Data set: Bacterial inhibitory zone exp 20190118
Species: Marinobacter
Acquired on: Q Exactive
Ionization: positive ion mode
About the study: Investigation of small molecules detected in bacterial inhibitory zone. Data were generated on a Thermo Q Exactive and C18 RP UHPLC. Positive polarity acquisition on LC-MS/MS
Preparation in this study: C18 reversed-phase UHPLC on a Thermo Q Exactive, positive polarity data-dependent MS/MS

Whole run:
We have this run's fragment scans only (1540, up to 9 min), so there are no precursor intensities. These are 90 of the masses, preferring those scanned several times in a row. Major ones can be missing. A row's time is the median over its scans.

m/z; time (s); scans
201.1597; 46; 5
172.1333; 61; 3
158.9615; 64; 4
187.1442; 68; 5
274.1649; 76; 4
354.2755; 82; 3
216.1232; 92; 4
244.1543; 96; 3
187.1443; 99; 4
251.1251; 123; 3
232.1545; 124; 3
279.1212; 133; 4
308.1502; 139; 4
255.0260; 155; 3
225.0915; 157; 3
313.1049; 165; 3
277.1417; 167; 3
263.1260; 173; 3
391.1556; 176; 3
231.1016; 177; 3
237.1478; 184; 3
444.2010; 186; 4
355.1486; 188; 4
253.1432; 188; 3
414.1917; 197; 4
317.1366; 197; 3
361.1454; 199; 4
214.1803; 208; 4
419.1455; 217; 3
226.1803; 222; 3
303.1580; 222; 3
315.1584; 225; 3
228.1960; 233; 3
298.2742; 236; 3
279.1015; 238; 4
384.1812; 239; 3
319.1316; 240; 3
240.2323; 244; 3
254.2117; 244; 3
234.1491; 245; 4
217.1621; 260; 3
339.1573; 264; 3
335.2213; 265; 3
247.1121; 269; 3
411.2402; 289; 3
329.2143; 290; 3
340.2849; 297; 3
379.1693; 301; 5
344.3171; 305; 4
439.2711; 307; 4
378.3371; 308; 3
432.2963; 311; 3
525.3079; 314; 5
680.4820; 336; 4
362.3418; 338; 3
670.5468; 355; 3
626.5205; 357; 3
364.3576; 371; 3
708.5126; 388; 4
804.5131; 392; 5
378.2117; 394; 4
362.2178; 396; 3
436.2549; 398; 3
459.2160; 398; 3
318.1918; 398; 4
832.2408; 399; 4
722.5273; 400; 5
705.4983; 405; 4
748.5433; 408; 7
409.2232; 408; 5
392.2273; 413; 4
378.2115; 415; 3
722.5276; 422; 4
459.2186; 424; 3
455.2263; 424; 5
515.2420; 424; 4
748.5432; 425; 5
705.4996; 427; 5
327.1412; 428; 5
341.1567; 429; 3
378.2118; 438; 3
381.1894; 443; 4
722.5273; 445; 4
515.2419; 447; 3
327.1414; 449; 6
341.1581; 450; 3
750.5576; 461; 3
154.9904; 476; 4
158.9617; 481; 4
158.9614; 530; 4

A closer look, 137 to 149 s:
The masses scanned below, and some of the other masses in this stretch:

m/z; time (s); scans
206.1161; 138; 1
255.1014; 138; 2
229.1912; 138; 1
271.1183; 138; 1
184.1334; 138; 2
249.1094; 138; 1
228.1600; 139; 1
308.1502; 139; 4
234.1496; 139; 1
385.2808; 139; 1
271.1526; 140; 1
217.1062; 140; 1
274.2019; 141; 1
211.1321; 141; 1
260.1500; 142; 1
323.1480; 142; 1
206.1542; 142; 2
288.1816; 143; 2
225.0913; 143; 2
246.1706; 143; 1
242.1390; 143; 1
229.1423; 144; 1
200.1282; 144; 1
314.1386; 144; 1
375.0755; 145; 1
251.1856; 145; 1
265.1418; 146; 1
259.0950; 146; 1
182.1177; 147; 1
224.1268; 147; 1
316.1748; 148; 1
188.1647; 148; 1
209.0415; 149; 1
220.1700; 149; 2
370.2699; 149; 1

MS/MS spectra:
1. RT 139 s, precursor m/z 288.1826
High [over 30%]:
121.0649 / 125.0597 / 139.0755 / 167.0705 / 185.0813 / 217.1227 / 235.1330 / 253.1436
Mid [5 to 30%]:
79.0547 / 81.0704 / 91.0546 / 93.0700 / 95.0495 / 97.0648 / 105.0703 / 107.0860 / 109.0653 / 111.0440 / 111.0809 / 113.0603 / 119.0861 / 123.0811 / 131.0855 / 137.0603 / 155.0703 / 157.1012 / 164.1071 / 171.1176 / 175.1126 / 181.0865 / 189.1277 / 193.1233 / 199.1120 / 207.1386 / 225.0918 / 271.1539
C14H26NO5+; most likely C14H22O5 as [M+NH4]+. No structure assigned.
Fragment ions:
271.1539 C14H23O5+ (loss of NH3)
253.1436 C14H21O4+ (loss of H2O + NH3)
235.1330 C14H19O3+ (loss of 2 H2O + NH3)
217.1227 C14H17O2+
207.1386 C13H19O2+
199.1120 C14H15O+
193.1233 C12H17O2+
189.1277 C13H17O+
185.0813 C9H13O4+
175.1126 C12H15O+
171.1176 C13H15+
157.1012 C12H13+
155.0703 C8H11O3+
139.0755 C8H11O2+
137.0603 C8H9O2+
131.0855 C10H11+
125.0597 C7H9O2+
123.0811 C8H11O+
121.0649 C8H9O+
119.0861 C9H11+
113.0603 C6H9O2+
111.0809 C7H11O+
111.0440 C6H7O2+
109.0653 C7H9O+
107.0860 C8H11+
105.0703 C8H9+
97.0648 C6H9O+
95.0495 C6H7O+
93.0700 C7H9+
91.0546 C7H7+
81.0704 C6H9+
79.0547 C6H7+

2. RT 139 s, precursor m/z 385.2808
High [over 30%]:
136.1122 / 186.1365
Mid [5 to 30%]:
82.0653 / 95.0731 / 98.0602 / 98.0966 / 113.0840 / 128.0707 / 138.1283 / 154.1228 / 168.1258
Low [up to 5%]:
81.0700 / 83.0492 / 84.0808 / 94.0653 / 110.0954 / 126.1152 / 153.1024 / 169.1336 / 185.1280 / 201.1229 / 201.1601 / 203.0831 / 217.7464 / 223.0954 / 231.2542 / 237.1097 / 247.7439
Fragments with one fitting formula: 138.1283 C9H16N+, 136.1122 C9H14N+, 98.0966 C6H12N+, 82.0653 C5H8N+. Ranked ion formulas (unconfirmed): C19H37N4O4+, score 0.11.

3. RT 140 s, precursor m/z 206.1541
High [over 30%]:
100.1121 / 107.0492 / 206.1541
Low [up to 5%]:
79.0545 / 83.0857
C13H20NO+; most likely C13H19NO as [M+H]+. No structure assigned.
Possible structures for C13H19NO [M+H]+ (probability):
46% 2-[(cyclohexylamino)methyl]phenol, Oc1ccccc1CNC1CCCCC1
54% other
Fragment ions:
206.1541 precursor
107.0492 C7H7O+ (loss of C6H13N)
100.1121 C6H14N+

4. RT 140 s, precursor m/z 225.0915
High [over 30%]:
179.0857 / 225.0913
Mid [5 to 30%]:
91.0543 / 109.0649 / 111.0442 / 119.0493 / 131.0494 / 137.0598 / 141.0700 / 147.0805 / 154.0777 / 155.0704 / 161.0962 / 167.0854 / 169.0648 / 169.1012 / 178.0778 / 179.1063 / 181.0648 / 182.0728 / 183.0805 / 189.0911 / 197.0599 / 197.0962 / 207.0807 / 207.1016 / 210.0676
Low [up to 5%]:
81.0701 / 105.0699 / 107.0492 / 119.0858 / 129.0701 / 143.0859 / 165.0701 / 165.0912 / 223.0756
Composition C15H13O2+; not identified further.
Fragment ions:
225.0913 precursor
207.0807 C15H11O+ (loss of H2O)
197.0962 C14H13O+ (loss of CO)
197.0599 C13H9O2+ (loss of C2H4)
183.0805 C13H11O+ (loss of C2H2O)
181.0648 C13H9O+ (loss of C2H4O)
179.0857 C14H11+ (loss of CH2O2)
169.1012 C13H13+ (loss of C2O2)
169.0648 C12H9O+ (loss of C3H4O)
167.0854 C13H11+ (loss of C2H2O2)
165.0701 C13H9+ (loss of C2H4O2)
143.0859 C11H11+ (loss of C4H2O2)
141.0700 C11H9+ (loss of C4H4O2)
137.0598 C8H9O2+ (loss of C7H4)
131.0494 C9H7O+ (loss of C6H6O)
129.0701 C10H9+ (loss of C5H4O2)
119.0493 C8H7O+
111.0442 C6H7O2+
109.0649 C7H9O+
107.0492 C7H7O+
105.0699 C8H9+
91.0543 C7H7+

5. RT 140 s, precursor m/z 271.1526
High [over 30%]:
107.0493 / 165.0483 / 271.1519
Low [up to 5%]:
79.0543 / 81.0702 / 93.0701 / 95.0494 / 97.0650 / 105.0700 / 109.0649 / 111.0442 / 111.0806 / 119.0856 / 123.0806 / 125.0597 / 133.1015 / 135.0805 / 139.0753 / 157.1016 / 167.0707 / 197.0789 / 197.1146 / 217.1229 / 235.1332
Tentative composition C12H24NaO5+. This ion alone may not settle the call.

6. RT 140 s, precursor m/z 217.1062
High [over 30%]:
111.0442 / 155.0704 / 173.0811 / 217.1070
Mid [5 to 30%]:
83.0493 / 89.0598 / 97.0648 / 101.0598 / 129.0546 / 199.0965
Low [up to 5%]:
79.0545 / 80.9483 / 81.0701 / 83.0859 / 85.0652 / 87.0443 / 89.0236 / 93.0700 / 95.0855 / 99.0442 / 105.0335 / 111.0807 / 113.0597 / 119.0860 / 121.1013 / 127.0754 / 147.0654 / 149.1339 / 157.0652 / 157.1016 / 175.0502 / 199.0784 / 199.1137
Composition C10H17O5+; not identified further.
Fragment ions:
217.1070 precursor
199.0965 C10H15O4+ (loss of H2O)
173.0811 C8H13O4+ (loss of C2H4O)
155.0704 C8H11O3+ (loss of C2H6O2)
129.0546 C6H9O3+ (loss of C4H8O2)
127.0754 C7H11O2+ (loss of C3H6O3)
111.0442 C6H7O2+
101.0598 C5H9O2+
97.0648 C6H9O+
89.0598 C4H9O2+
83.0493 C5H7O+

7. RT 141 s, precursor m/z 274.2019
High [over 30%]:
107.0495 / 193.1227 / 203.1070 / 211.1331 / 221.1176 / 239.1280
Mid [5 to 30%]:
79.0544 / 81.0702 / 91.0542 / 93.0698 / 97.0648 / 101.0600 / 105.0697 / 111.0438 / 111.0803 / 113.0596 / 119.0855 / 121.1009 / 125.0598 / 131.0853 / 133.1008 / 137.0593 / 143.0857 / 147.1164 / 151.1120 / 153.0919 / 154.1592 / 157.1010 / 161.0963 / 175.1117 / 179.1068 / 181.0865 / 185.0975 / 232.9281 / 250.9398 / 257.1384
Tentative composition C14H28NO4+.
Fragment ions:
211.1331 C12H19O3+
193.1227 C12H17O2+
179.1068 C11H15O2+
175.1117 C12H15O+
161.0963 C11H13O+
157.1010 C12H13+
154.1592 C10H20N+
147.1164 C11H15+
143.0857 C11H11+
137.0593 C8H9O2+
133.1008 C10H13+
131.0853 C10H11+
125.0598 C7H9O2+
121.1009 C9H13+
119.0855 C9H11+
113.0596 C6H9O2+
111.0803 C7H11O+
111.0438 C6H7O2+
107.0495 C7H7O+
105.0697 C8H9+
101.0600 C5H9O2+
97.0648 C6H9O+
93.0698 C7H9+
91.0542 C7H7+
81.0702 C6H9+
79.0544 C6H7+

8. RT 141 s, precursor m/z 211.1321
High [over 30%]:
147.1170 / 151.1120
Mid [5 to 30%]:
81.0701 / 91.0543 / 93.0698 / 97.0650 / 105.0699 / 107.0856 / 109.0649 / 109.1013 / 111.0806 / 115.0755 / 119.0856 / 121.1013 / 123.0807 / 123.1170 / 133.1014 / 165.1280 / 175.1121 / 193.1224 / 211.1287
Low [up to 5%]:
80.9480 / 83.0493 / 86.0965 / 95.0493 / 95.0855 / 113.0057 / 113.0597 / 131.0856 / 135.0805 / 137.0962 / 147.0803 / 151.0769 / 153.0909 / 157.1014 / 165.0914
Composition C12H19O3+; not identified further.
Fragment ions:
193.1224 C12H17O2+ (loss of H2O)
175.1121 C12H15O+ (loss of 2 H2O)
165.1280 C11H17O+ (loss of CH2O2)
165.0914 C10H13O2+ (loss of C2H6O)
157.1014 C12H13+ (loss of 3 H2O)
151.1120 C10H15O+ (loss of C2H4O2)
151.0769 C9H11O2+ (loss of C3H8O)
147.1170 C11H15+ (loss of CH2O2 + H2O)
135.0805 C9H11O+ (loss of C3H8O2)
133.1014 C10H13+ (loss of C2H6O3)
123.1170 C9H15+ (loss of C3H4O3)
123.0807 C8H11O+ (loss of C4H8O2)
121.1013 C9H13+ (loss of C3H6O3)
119.0856 C9H11+ (loss of C3H8O3)
115.0755 C6H11O2+ (loss of C6H8O)
113.0597 C6H9O2+ (loss of C6H10O)
111.0806 C7H11O+
109.1013 C8H13+
109.0649 C7H9O+
107.0856 C8H11+
105.0699 C8H9+
97.0650 C6H9O+
95.0855 C7H11+
95.0493 C6H7O+
93.0698 C7H9+
91.0543 C7H7+
81.0701 C6H9+

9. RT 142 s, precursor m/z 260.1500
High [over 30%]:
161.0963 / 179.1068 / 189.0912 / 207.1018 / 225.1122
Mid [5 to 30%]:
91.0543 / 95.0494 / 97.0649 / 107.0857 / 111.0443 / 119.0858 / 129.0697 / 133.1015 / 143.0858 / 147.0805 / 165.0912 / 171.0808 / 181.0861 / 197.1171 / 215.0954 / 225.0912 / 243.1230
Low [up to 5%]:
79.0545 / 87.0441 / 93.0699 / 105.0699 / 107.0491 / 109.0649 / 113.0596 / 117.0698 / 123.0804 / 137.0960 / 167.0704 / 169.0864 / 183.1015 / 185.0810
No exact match. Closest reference: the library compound, NC(CCCCCC(=O)O)CCCCC(=O)O ([M+H]+ 246.1700), shifted by +13.9793 (+O -H2). Ion C12H22NO5+, neutral C12H21NO5. The formula is firmer than the structure.
Fragment ions:
243.1230 C12H19O5+ (loss of NH3)
225.1122 C12H17O4+ (loss of H2O + NH3)
207.1018 C12H15O3+ (loss of 2 H2O + NH3)
189.0912 C12H13O2+
179.1068 C11H15O2+
171.0808 C12H11O+
165.0912 C10H13O2+
161.0963 C11H13O+
147.0805 C10H11O+
137.0960 C9H13O+
133.1015 C10H13+
129.0697 C10H9+
123.0804 C8H11O+
119.0858 C9H11+
113.0596 C6H9O2+
111.0443 C6H7O2+
109.0649 C7H9O+
107.0857 C8H11+
107.0491 C7H7O+
105.0699 C8H9+
97.0649 C6H9O+
95.0494 C6H7O+
93.0699 C7H9+
91.0543 C7H7+
79.0545 C6H7+

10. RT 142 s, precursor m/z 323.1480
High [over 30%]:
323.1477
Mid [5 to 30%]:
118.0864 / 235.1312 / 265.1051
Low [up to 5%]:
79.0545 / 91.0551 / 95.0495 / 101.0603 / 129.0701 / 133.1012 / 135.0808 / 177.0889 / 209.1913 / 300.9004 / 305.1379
Tentative composition C15H24NaO6+. This scan alone may not settle the call.
Fragment ions:
323.1477 precursor
305.1379 C15H22NaO5+ (loss of H2O)
177.0889 C9H14NaO2+
135.0808 C9H11O+
133.1012 C10H13+
129.0701 C10H9+
101.0603 C5H9O2+
95.0495 C6H7O+
91.0551 C7H7+
79.0545 C6H7+

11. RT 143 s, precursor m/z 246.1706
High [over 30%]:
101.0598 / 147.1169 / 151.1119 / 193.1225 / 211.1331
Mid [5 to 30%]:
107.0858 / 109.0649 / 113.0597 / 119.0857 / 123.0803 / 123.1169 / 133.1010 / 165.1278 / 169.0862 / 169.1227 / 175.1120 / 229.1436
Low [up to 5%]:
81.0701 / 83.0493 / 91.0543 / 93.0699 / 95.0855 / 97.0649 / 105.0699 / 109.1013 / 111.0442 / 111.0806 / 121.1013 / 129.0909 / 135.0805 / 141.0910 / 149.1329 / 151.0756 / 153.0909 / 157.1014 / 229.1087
C12H24NO4+; most likely C12H20O4 as [M+NH4]+. No structure assigned.
Fragment ions:
229.1436 C12H21O4+ (loss of NH3)
211.1331 C12H19O3+ (loss of H2O + NH3)
193.1225 C12H17O2+ (loss of 2 H2O + NH3)
175.1120 C12H15O+
169.1227 C10H17O2+ (loss of C2H7NO2)
169.0862 C9H13O3+
165.1278 C11H17O+
151.1119 C10H15O+
147.1169 C11H15+
133.1010 C10H13+
123.1169 C9H15+
123.0803 C8H11O+
119.0857 C9H11+
113.0597 C6H9O2+
109.0649 C7H9O+
107.0858 C8H11+
101.0598 C5H9O2+

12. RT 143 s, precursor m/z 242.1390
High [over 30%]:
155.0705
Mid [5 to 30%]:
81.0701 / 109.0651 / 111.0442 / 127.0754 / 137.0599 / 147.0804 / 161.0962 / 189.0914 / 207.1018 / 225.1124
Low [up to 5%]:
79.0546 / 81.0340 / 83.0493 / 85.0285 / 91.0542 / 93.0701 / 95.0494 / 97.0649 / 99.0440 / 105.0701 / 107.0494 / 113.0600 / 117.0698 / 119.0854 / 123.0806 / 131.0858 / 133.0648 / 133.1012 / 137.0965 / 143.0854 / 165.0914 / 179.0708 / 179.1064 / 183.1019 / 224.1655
C12H20NO4+; most likely C12H16O4 as [M+NH4]+. No structure assigned.
Fragment ions:
225.1124 C12H17O4+ (loss of NH3)
207.1018 C12H15O3+ (loss of H2O + NH3)
189.0914 C12H13O2+ (loss of 2 H2O + NH3)
179.1064 C11H15O2+ (loss of CH5NO2)
161.0962 C11H13O+
155.0705 C8H11O3+ (loss of C4H9NO)
147.0804 C10H11O+
137.0599 C8H9O2+
127.0754 C7H11O2+
111.0442 C6H7O2+
109.0651 C7H9O+
81.0701 C6H9+

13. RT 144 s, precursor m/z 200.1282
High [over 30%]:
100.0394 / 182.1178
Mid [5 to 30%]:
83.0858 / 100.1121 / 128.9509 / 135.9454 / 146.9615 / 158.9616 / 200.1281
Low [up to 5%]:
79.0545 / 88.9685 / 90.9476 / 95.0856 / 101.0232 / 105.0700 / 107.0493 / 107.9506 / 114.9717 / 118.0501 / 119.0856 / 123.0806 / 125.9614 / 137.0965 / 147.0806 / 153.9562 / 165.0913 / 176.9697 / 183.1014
Tentatively 4-(cyclohexylamino)-4-oxobutanoic acid, O=C(O)CCC(=O)NC1CCCCC1 (C10H17NO3, [M+H]+).
Possible structures for C10H17NO3 [M+H]+ (probability):
69% 4-(cyclohexylamino)-4-oxobutanoic acid, O=C(O)CCC(=O)NC1CCCCC1
31% other
Fragment ions:
200.1281 precursor
182.1178 C10H16NO2+ (loss of H2O)
165.0913 C10H13O2+ (loss of H2O + NH3)
107.0493 C7H7O+
100.1121 C6H14N+
100.0394 C4H6NO2+
83.0858 C6H11+

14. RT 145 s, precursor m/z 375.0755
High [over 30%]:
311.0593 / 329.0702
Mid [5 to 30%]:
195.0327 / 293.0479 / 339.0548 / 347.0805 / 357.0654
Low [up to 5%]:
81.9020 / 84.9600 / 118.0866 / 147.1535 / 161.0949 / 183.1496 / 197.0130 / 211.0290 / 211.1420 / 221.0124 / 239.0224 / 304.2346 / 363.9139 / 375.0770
Precursor loses H2O to 357.0654, CO to 347.0805, CH2O2 to 329.0702, CH2O2 + H2O to 311.0593. Ranked ion formulas (unconfirmed): C16H15N4O5S+, score 0.26; C18H16ClN2O5+, score 0.21.

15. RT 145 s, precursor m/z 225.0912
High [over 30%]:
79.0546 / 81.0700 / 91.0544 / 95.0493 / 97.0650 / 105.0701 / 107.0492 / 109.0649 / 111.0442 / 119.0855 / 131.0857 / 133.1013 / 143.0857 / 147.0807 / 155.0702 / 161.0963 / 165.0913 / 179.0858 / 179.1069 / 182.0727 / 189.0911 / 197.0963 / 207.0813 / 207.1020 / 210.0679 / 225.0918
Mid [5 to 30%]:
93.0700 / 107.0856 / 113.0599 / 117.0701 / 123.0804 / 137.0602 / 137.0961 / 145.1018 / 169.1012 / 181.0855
Composition C15H13O2+; not identified further.

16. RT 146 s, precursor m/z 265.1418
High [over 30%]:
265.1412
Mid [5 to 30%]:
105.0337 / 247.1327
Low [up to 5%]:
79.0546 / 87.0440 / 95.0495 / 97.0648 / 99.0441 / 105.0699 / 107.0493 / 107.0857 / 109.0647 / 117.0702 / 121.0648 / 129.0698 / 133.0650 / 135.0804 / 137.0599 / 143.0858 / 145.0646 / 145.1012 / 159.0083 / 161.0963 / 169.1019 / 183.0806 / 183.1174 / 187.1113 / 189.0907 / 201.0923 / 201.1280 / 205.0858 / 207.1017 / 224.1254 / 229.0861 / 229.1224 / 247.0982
C15H21O4+; most likely C15H20O4 as [M+H]+. No structure assigned.
Fragment ions:
265.1412 precursor
247.1327 C15H19O3+ (loss of H2O)
229.1224 C15H17O2+ (loss of 2 H2O)
207.1017 C12H15O3+ (loss of C3H6O)
205.0858 C12H13O3+ (loss of C3H8O)
201.1280 C14H17O+ (loss of CH2O2 + H2O)
201.0923 C13H13O2+
189.0907 C12H13O2+ (loss of C3H8O2)
187.1113 C13H15O+ (loss of C2H6O3)
183.1174 C14H15+
183.0806 C13H11O+
169.1019 C13H13+
161.0963 C11H13O+
145.1012 C11H13+
145.0646 C10H9O+
143.0858 C11H11+
137.0599 C8H9O2+
135.0804 C9H11O+
133.0650 C9H9O+
129.0698 C10H9+
121.0648 C8H9O+
117.0702 C9H9+
109.0647 C7H9O+
107.0857 C8H11+
107.0493 C7H7O+
105.0699 C8H9+
105.0337 C7H5O+
99.0441 C5H7O2+
97.0648 C6H9O+
95.0495 C6H7O+
87.0440 C4H7O2+
79.0546 C6H7+

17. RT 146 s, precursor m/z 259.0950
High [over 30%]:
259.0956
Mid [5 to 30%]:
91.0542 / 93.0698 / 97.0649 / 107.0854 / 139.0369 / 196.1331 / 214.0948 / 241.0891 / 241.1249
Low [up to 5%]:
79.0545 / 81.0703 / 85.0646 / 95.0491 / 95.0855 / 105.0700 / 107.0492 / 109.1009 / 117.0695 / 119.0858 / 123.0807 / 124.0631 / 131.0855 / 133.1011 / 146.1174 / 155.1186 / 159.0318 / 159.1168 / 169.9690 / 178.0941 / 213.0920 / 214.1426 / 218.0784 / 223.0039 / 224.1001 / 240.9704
Tentative composition C13H16NaO4+. This spectrum alone may not be enough to confirm it.
Fragment ions:
259.0956 precursor
139.0369 C5H8NaO3+
133.1011 C10H13+
131.0855 C10H11+
123.0807 C8H11O+
119.0858 C9H11+
117.0695 C9H9+
109.1009 C8H13+
107.0854 C8H11+
107.0492 C7H7O+
105.0700 C8H9+
97.0649 C6H9O+
95.0855 C7H11+
95.0491 C6H7O+
93.0698 C7H9+
91.0542 C7H7+
85.0646 C5H9O+
81.0703 C6H9+
79.0545 C6H7+

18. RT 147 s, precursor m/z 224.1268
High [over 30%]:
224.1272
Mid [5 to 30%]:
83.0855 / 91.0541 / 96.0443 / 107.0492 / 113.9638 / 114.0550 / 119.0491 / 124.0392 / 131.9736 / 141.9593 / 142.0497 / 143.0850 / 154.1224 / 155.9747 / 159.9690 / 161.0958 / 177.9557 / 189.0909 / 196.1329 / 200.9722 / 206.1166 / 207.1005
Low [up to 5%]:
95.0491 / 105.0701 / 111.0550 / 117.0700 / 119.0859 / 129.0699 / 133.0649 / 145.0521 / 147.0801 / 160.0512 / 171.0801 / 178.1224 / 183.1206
Tentative composition C10H19NNaO3+. This ion alone may not settle the call.

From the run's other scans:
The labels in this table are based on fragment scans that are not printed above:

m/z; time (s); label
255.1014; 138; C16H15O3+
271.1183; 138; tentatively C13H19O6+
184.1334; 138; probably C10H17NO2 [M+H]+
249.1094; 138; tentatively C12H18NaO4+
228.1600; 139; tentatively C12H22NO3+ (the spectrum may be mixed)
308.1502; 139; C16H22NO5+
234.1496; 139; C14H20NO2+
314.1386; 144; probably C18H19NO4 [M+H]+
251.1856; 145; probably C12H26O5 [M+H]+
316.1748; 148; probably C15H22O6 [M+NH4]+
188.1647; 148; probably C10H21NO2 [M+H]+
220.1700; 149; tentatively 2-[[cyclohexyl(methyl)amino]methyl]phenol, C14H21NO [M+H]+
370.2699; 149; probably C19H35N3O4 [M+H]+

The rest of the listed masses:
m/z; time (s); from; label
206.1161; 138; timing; probably [M+Na]+ of the molecule that gives 184.1334 (C10H17NO2)
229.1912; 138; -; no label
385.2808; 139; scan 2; no label
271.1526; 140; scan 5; tentatively C12H24NaO5+
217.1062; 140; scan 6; C10H17O5+
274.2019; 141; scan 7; tentatively C14H28NO4+
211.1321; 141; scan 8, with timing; probably [M+H-H2O]+ of the molecule that gives 246.1706 (C12H20O4)
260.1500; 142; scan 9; probably C12H21NO5 [M+H]+
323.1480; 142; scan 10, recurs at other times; tentatively C15H24NaO6+ (perhaps background, or a peak's tail)
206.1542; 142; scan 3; probably C13H19NO [M+H]+
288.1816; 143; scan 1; probably C14H22O5 [M+NH4]+
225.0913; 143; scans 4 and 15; C15H13O2+
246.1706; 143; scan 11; probably C12H20O4 [M+NH4]+
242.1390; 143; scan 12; probably C12H16O4 [M+NH4]+
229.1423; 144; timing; probably [M+H]+ of the molecule that gives 246.1706 (C12H20O4)
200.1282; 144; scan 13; tentatively 4-(cyclohexylamino)-4-oxobutanoic acid, C10H17NO3 [M+H]+
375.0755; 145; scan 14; no label
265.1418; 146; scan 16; probably C15H20O4 [M+H]+
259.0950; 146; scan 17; tentatively C13H16NaO4+
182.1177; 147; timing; probably [M+H-H2O]+ of the molecule that gives 200.1282 (tentatively 4-(cyclohexylamino)-4-oxobutanoic acid)
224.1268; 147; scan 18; tentatively C10H19NNaO3+
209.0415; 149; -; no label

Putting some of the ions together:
- At 138 s, 2 masses probably come from one molecule, C10H17NO2: 184.1334 [M+H]+ and 206.1161 [M+Na]+.
- At 143 s, 3 masses probably come from one molecule, C12H20O4: 246.1706 [M+NH4]+, 229.1423 [M+H]+ and 211.1321 [M+H-H2O]+.
- At 144 s, 2 masses probably come from one molecule, tentatively 4-(cyclohexylamino)-4-oxobutanoic acid (C10H17NO3): 200.1282 [M+H]+ and 182.1177 [M+H-H2O]+.